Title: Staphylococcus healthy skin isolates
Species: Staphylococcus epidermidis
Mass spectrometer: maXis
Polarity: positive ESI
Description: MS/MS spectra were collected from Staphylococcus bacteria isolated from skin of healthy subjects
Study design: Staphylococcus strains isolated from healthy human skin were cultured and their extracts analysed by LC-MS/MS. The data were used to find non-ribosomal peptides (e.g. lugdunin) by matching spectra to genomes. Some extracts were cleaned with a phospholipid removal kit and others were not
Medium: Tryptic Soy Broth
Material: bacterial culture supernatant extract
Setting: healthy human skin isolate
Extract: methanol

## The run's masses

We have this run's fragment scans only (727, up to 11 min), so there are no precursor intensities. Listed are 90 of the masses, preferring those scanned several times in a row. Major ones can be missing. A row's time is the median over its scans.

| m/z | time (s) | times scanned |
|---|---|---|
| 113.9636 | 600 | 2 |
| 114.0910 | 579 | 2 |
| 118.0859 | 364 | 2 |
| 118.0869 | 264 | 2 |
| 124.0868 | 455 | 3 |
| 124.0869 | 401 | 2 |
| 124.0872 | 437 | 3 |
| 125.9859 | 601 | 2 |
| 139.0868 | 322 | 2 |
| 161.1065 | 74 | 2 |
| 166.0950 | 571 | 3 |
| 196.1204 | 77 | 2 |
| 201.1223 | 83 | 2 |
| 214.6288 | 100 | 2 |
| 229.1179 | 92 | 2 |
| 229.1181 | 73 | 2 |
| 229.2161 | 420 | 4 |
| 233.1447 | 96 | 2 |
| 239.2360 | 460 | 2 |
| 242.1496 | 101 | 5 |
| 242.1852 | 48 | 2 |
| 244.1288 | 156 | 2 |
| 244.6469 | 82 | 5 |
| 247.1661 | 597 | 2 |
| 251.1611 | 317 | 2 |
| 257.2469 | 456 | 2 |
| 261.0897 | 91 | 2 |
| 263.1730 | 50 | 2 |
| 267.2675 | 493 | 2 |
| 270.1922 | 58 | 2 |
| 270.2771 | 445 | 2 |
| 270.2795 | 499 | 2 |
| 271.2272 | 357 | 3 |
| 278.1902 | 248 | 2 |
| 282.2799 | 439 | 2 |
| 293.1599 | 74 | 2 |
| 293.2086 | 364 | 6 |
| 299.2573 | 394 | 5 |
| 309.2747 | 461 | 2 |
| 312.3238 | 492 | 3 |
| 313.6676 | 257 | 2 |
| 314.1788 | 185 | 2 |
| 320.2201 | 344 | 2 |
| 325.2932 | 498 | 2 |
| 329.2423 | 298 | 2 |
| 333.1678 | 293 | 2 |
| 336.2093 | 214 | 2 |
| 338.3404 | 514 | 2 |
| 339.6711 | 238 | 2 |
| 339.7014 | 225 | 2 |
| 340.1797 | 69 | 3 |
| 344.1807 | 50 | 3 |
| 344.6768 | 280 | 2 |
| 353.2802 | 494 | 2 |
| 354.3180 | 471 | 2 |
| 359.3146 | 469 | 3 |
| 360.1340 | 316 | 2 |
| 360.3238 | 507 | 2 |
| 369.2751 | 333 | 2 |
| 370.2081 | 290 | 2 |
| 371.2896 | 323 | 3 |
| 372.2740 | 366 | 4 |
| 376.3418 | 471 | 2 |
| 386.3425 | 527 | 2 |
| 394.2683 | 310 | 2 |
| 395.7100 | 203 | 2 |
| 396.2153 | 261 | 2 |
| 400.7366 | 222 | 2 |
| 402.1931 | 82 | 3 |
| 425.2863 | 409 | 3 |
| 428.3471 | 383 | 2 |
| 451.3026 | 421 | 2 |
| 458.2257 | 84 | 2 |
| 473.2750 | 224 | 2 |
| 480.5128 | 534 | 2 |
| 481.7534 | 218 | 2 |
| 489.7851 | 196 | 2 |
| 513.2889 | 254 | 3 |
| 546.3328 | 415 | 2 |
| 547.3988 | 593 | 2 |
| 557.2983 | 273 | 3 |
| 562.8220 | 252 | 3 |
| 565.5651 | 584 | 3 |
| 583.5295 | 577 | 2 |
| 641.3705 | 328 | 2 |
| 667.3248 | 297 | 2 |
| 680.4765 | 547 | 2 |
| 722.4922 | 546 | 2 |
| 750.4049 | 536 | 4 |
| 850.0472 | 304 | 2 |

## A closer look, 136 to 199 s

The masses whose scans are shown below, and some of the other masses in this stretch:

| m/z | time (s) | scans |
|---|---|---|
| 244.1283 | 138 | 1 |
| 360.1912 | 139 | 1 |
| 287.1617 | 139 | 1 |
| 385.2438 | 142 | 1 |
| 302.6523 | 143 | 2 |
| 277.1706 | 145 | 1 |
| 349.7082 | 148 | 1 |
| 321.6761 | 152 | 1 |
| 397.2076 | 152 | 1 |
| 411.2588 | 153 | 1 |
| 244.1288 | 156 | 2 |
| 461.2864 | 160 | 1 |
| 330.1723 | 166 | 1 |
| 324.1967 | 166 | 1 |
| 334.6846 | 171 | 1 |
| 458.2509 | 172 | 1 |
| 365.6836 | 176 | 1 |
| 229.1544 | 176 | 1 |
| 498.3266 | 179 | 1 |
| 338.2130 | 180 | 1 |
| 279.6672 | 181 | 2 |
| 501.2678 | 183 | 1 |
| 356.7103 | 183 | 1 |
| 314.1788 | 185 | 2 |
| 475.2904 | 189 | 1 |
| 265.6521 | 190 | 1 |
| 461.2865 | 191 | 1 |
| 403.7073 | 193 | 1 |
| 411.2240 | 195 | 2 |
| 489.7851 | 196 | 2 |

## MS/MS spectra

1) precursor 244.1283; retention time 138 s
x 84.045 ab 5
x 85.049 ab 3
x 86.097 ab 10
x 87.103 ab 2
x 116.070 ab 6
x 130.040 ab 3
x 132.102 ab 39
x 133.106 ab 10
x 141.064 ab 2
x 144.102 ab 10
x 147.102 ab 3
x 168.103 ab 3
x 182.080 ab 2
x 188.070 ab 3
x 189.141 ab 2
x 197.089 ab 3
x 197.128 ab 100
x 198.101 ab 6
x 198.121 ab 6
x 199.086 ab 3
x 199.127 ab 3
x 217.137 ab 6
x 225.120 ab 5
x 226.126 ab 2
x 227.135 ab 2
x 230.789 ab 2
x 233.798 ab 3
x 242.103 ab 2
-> Ion formula C10H18N3O4+; adduct and structure open.

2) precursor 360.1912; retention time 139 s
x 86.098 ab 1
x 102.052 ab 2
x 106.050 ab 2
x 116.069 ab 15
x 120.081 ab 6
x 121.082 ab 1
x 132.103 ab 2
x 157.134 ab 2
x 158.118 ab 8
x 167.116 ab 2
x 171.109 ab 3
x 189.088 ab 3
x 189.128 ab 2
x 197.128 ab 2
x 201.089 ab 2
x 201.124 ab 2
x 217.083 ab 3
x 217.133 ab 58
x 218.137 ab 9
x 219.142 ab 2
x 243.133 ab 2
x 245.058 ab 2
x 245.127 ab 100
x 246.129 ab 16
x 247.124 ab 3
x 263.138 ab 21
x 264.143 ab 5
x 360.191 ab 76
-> [M+H]+ of C19H25N3O4; a weak lead is Pro-Phe-Pro, O=C(NC(Cc1ccccc1)C(=O)N1CCCC1C(=O)O)C1CCCN1 or something close to it. Likely class: Polypeptides.
Assigned peaks: 360.191 = C19H26N3O4+ (precursor); 263.138 = C14H19N2O3+; 245.127 = C14H17N2O2+; 217.133 = C13H17N2O+; 158.118 = C8H16NO2+; 120.081 = C8H10N+; 116.069 = C5H10NO2+

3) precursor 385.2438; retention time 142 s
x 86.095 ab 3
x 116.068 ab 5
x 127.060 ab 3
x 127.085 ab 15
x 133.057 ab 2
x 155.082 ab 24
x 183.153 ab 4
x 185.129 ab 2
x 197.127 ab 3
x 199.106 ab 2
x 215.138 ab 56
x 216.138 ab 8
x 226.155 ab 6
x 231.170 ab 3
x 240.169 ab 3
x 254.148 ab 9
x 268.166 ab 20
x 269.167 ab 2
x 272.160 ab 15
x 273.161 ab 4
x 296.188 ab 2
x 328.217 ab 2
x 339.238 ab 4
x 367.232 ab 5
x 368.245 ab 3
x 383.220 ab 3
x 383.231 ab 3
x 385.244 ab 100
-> Ion C18H33N4O5+, likely [M+H]+ of C18H32N4O5; structure open. Likely class: Polypeptides. This scan alone may not settle the call.
Assigned peaks: 385.244 = C18H33N4O5+ (precursor); 367.232 = C18H31N4O4+; 339.238 = C17H31N4O3+; 272.160 = C12H22N3O4+; 268.166 = C13H22N3O3+; 254.148 = C12H20N3O3+; 240.169 = C12H22N3O2+; 231.170 = C11H23N2O3+; 226.155 = C11H20N3O2+; 215.138 = C10H19N2O3+; 197.127 = C10H17N2O2+; 155.082 = C7H11N2O2+; 127.085 = C6H11N2O+; 127.060 = C4H7N4O+; 86.095 = C5H12N+

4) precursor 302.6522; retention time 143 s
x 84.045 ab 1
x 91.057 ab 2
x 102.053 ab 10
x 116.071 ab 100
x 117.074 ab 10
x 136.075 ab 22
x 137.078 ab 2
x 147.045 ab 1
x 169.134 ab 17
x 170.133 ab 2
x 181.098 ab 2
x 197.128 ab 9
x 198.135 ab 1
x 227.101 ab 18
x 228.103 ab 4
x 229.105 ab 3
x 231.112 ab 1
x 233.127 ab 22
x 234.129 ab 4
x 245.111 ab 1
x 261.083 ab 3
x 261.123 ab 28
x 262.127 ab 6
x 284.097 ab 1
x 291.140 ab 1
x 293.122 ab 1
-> By mass alone: 102.053 C4H8NO2+. No confident formula. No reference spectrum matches.

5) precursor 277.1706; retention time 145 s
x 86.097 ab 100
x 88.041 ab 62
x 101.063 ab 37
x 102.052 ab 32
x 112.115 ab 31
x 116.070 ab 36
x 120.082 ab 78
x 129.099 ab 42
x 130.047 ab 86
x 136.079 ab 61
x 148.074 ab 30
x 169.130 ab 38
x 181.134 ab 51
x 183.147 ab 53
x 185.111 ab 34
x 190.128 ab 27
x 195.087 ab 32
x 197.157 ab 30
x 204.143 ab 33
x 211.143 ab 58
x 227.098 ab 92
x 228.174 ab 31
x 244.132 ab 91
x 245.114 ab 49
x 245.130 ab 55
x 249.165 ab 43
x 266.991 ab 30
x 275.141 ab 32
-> By mass alone: 116.070 C5H10NO2+, 86.097 C5H12N+. No confident formula. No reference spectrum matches.

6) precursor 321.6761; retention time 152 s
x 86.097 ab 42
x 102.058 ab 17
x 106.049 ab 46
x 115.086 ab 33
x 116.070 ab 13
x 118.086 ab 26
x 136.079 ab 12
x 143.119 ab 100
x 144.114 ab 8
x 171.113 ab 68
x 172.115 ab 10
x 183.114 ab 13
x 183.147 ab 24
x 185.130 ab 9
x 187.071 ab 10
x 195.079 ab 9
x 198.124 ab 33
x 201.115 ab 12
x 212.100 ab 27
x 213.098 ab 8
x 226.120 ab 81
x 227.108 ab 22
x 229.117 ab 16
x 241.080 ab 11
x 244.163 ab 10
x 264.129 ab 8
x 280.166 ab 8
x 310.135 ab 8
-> By mass alone: 118.086 C5H12NO2+, 116.070 C5H10NO2+, 115.086 C5H11N2O+, 106.049 C3H8NO3+, 86.097 C5H12N+. No confident formula. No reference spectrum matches.

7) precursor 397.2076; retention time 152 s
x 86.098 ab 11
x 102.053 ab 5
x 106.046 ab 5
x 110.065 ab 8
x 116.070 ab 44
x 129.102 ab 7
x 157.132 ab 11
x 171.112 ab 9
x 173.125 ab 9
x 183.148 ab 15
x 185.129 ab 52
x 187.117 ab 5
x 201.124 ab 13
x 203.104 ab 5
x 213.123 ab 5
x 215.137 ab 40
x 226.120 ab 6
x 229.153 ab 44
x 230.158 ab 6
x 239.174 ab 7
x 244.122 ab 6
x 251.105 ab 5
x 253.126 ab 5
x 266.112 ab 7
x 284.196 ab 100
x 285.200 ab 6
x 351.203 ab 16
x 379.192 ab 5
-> Ion C18H29N4O6+, likely [M+H]+ of C18H28N4O6; structure open.
Assigned peaks: 351.203 = C17H27N4O4+; 284.196 = C14H26N3O3+; 266.112 = C12H16N3O4+; 239.174 = C13H23N2O2+; 229.153 = C11H21N2O3+; 215.137 = C10H19N2O3+; 213.123 = C10H17N2O3+; 201.124 = C9H17N2O3+; 187.117 = C7H15N4O2+; 185.129 = C9H17N2O2+; 183.148 = C10H19N2O+; 171.112 = C8H15N2O2+; 157.132 = C8H17N2O+; 129.102 = C6H13N2O+; 116.070 = C5H10NO2+
Ranked candidates for C18H28N4O6 [M+H]+: CCC(C)C(NC(=O)C1CCCN1C(=O)CNC(=O)C1CCC(=O)N1)C(=O)O (in silico) 0.06; CC(C)CC(NC(=O)C1CCCN1C(=O)CNC(=O)C1CCC(=O)N1)C(=O)O (in silico) 0.04; not listed 0.90

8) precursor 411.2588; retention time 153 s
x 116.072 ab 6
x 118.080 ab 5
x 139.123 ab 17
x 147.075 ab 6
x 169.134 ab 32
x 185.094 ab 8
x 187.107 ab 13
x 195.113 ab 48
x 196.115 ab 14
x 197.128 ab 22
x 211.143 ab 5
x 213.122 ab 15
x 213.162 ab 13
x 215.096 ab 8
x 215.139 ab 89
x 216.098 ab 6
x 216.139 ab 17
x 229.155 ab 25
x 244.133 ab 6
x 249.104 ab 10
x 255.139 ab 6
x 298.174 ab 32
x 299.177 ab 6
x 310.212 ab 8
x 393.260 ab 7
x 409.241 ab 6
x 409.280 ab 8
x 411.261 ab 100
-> Ion C20H35N4O5+, likely [M+H]+ of C20H34N4O5; structure open. This scan alone may not settle the call.
Assigned peaks: 411.261 = C20H35N4O5+ (precursor); 310.212 = C16H28N3O3+; 298.174 = C14H24N3O4+; 255.139 = C17H19O2+; 229.155 = C11H21N2O3+; 216.139 = C14H18NO+; 216.098 = C8H14N3O4+; 215.139 = C10H19N2O3+; 213.162 = C16H21+; 213.122 = C10H17N2O3+; 211.143 = C11H19N2O2+; 197.128 = C10H17N2O2+; 195.113 = C10H15N2O2+; 187.107 = C8H15N2O3+; 169.134 = C9H17N2O+; 147.075 = C5H11N2O3+; 139.123 = C8H15N2+; 116.072 = C5H10NO2+

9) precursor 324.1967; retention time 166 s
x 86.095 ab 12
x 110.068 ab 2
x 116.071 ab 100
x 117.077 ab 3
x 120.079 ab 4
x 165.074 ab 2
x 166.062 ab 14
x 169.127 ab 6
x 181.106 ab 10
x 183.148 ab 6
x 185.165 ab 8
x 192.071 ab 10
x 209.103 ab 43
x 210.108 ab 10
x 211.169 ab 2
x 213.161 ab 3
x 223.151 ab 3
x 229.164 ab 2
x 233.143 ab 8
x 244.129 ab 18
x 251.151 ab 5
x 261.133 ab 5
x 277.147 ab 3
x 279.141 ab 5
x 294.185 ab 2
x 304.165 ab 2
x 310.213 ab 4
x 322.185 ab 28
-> By mass alone: 116.071 C5H10NO2+, 86.095 C5H12N+. No confident formula. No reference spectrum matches.

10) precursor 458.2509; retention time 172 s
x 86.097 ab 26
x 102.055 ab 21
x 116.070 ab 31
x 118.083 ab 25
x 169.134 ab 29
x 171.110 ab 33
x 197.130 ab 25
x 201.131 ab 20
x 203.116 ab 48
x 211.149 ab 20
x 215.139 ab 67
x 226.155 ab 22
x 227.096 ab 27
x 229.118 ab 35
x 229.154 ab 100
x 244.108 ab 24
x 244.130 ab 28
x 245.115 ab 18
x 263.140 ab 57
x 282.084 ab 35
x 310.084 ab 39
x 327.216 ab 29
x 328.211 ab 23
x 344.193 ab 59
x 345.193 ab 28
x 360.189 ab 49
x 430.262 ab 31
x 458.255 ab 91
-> By mass alone: 116.070 C5H10NO2+, 102.055 C4H8NO2+, 86.097 C5H12N+. No confident formula. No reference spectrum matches.

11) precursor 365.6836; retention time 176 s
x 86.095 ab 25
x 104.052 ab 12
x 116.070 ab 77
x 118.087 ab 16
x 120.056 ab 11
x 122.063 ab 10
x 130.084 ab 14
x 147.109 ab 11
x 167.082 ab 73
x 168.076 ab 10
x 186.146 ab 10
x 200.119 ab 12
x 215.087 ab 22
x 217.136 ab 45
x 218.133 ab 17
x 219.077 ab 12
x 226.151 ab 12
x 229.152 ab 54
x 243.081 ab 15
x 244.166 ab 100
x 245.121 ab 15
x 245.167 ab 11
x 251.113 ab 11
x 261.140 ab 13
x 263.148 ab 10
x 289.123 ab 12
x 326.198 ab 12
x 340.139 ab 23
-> By mass alone: 118.087 C5H12NO2+, 116.070 C5H10NO2+, 86.095 C5H12N+. No confident formula. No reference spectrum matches.

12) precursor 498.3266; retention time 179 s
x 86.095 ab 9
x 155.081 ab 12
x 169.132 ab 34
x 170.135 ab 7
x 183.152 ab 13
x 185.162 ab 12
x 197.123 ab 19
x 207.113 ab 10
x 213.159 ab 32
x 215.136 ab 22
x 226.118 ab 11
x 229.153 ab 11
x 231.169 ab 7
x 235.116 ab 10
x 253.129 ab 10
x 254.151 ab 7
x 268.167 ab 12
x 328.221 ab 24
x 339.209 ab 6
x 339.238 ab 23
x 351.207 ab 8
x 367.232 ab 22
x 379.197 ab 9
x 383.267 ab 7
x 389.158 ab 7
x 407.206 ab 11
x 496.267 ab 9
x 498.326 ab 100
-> Ion C24H44N5O6+, likely [M+H]+ of C24H43N5O6; structure open. This scan alone may not settle the call.
Assigned peaks: 498.326 = C24H44N5O6+ (precursor); 367.232 = C18H31N4O4+; 351.207 = C22H27N2O2+; 339.238 = C17H31N4O3+; 339.209 = C21H27N2O2+; 253.129 = C11H17N4O3+; 231.169 = C11H23N2O3+; 229.153 = C11H21N2O3+; 226.118 = C10H16N3O3+; 213.159 = C11H21N2O2+; 207.113 = C11H15N2O2+; 197.123 = C5H17N4O4+; 155.081 = C7H11N2O2+; 86.095 = C5H12N+

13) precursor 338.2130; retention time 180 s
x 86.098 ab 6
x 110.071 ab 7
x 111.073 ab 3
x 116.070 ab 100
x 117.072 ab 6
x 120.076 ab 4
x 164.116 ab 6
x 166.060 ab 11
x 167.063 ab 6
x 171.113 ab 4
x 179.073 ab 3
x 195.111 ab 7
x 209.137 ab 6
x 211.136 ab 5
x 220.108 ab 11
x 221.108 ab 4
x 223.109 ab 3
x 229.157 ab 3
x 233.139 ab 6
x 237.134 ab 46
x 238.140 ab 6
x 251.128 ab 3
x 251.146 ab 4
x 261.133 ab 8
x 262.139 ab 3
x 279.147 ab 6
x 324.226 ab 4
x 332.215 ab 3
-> By mass alone: 116.070 C5H10NO2+, 86.098 C5H12N+. No confident formula. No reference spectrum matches.

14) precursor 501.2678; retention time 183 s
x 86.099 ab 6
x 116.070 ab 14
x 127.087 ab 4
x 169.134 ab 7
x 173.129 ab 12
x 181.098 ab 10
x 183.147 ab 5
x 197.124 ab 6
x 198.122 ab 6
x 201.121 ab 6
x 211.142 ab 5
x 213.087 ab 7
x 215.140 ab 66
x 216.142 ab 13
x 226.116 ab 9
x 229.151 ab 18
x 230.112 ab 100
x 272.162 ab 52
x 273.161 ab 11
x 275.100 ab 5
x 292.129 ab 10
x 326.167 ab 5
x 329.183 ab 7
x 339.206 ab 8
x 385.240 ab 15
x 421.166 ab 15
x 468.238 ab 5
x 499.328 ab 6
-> Ion C21H37N6O8+, likely [M+H]+ of C21H36N6O8; structure open. This scan alone may not settle the call.
Assigned peaks: 292.129 = C14H18N3O4+; 230.112 = C9H16N3O4+; 215.140 = C10H19N2O3+; 197.124 = C5H17N4O4+; 181.098 = C9H13N2O2+; 173.129 = C8H17N2O2+; 169.134 = C9H17N2O+; 127.087 = C6H11N2O+; 116.070 = C5H10NO2+

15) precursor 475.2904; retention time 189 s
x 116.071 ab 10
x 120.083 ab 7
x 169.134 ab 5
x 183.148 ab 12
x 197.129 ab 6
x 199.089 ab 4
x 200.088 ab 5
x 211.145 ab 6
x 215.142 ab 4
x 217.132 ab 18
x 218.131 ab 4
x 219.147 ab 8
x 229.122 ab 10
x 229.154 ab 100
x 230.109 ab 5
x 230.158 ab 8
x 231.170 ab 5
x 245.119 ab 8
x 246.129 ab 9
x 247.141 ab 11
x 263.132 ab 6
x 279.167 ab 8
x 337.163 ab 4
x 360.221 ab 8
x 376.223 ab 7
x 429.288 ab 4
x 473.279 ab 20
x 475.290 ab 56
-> Ion formula probably C25H39N4O5+.
Assigned peaks: 475.290 = C25H39N4O5+ (precursor); 429.288 = C24H37N4O3+; 376.223 = C20H30N3O4+; 263.132 = C9H19N4O5+; 246.129 = C18H16N+; 245.119 = C15H17O3+; 231.170 = C11H23N2O3+; 229.154 = C11H21N2O3+; 229.122 = C15H17O2+; 215.142 = C15H19O+; 211.145 = C11H19N2O2+; 197.129 = C10H17N2O2+; 183.148 = C10H19N2O+; 169.134 = C9H17N2O+; 116.071 = C5H10NO2+

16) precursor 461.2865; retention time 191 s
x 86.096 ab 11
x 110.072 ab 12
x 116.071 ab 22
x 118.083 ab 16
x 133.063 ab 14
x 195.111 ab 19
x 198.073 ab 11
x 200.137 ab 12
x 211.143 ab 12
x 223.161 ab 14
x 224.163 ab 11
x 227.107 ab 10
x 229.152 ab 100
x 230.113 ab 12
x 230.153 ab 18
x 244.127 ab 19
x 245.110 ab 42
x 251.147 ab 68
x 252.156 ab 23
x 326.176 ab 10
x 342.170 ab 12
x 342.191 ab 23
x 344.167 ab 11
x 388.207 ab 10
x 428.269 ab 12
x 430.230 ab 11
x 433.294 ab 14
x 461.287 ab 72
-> Neutral losses: CO to 433.294. By mass alone: 116.071 C5H10NO2+, 86.096 C5H12N+. No confident formula. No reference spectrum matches.

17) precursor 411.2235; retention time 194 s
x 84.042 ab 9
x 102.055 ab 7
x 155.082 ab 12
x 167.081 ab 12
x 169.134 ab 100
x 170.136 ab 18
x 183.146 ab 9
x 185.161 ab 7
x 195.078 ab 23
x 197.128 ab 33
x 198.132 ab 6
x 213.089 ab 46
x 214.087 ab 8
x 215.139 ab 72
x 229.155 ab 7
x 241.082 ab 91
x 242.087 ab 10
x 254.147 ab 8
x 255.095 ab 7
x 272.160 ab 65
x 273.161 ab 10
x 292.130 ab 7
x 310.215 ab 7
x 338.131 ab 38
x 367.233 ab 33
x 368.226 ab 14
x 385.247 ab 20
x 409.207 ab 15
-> Neutral losses: CO2 to 367.233. By mass alone: 102.055 C4H8NO2+. No confident formula. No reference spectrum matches.

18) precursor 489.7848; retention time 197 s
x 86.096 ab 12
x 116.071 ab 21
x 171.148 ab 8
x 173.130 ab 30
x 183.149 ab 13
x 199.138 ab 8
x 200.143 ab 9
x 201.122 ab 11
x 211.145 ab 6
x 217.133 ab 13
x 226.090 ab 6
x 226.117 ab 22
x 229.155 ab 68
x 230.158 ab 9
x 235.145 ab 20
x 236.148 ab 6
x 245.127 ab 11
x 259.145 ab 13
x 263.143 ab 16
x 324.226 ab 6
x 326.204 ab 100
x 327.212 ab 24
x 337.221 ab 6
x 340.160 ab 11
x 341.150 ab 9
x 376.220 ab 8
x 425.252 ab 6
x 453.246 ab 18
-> By mass alone: 116.071 C5H10NO2+, 86.096 C5H12N+. No confident formula. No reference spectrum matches.

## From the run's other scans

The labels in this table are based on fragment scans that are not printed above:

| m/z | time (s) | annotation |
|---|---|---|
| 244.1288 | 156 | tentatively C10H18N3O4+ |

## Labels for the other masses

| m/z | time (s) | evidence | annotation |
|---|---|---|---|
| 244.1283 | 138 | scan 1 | probably C10H18N3O4+ |
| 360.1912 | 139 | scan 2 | tentatively Pro-Phe-Pro or an isomer, C19H25N3O4 [M+H]+ |
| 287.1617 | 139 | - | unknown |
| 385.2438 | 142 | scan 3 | probably C18H32N4O5 [M+H]+ |
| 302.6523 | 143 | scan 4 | unknown |
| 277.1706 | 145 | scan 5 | unknown |
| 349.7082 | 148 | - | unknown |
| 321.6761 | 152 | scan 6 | unknown |
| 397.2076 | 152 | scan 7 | probably C18H28N4O6 [M+H]+ |
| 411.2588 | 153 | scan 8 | probably C20H34N4O5 [M+H]+ |
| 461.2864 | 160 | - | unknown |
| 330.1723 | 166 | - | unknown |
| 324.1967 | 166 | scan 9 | unknown |
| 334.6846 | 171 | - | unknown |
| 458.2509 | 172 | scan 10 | unknown |
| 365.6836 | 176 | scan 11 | unknown |
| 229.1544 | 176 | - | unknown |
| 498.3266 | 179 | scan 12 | probably C24H43N5O6 [M+H]+ |
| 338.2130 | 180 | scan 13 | unknown |
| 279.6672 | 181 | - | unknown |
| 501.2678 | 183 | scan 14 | probably C21H36N6O8 [M+H]+ |
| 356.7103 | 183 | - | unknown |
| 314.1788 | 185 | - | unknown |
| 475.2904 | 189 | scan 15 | tentatively C25H39N4O5+ |
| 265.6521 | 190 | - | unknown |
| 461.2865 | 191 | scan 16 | unknown |
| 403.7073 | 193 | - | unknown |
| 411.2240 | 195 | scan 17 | unknown |
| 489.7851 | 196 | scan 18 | unknown |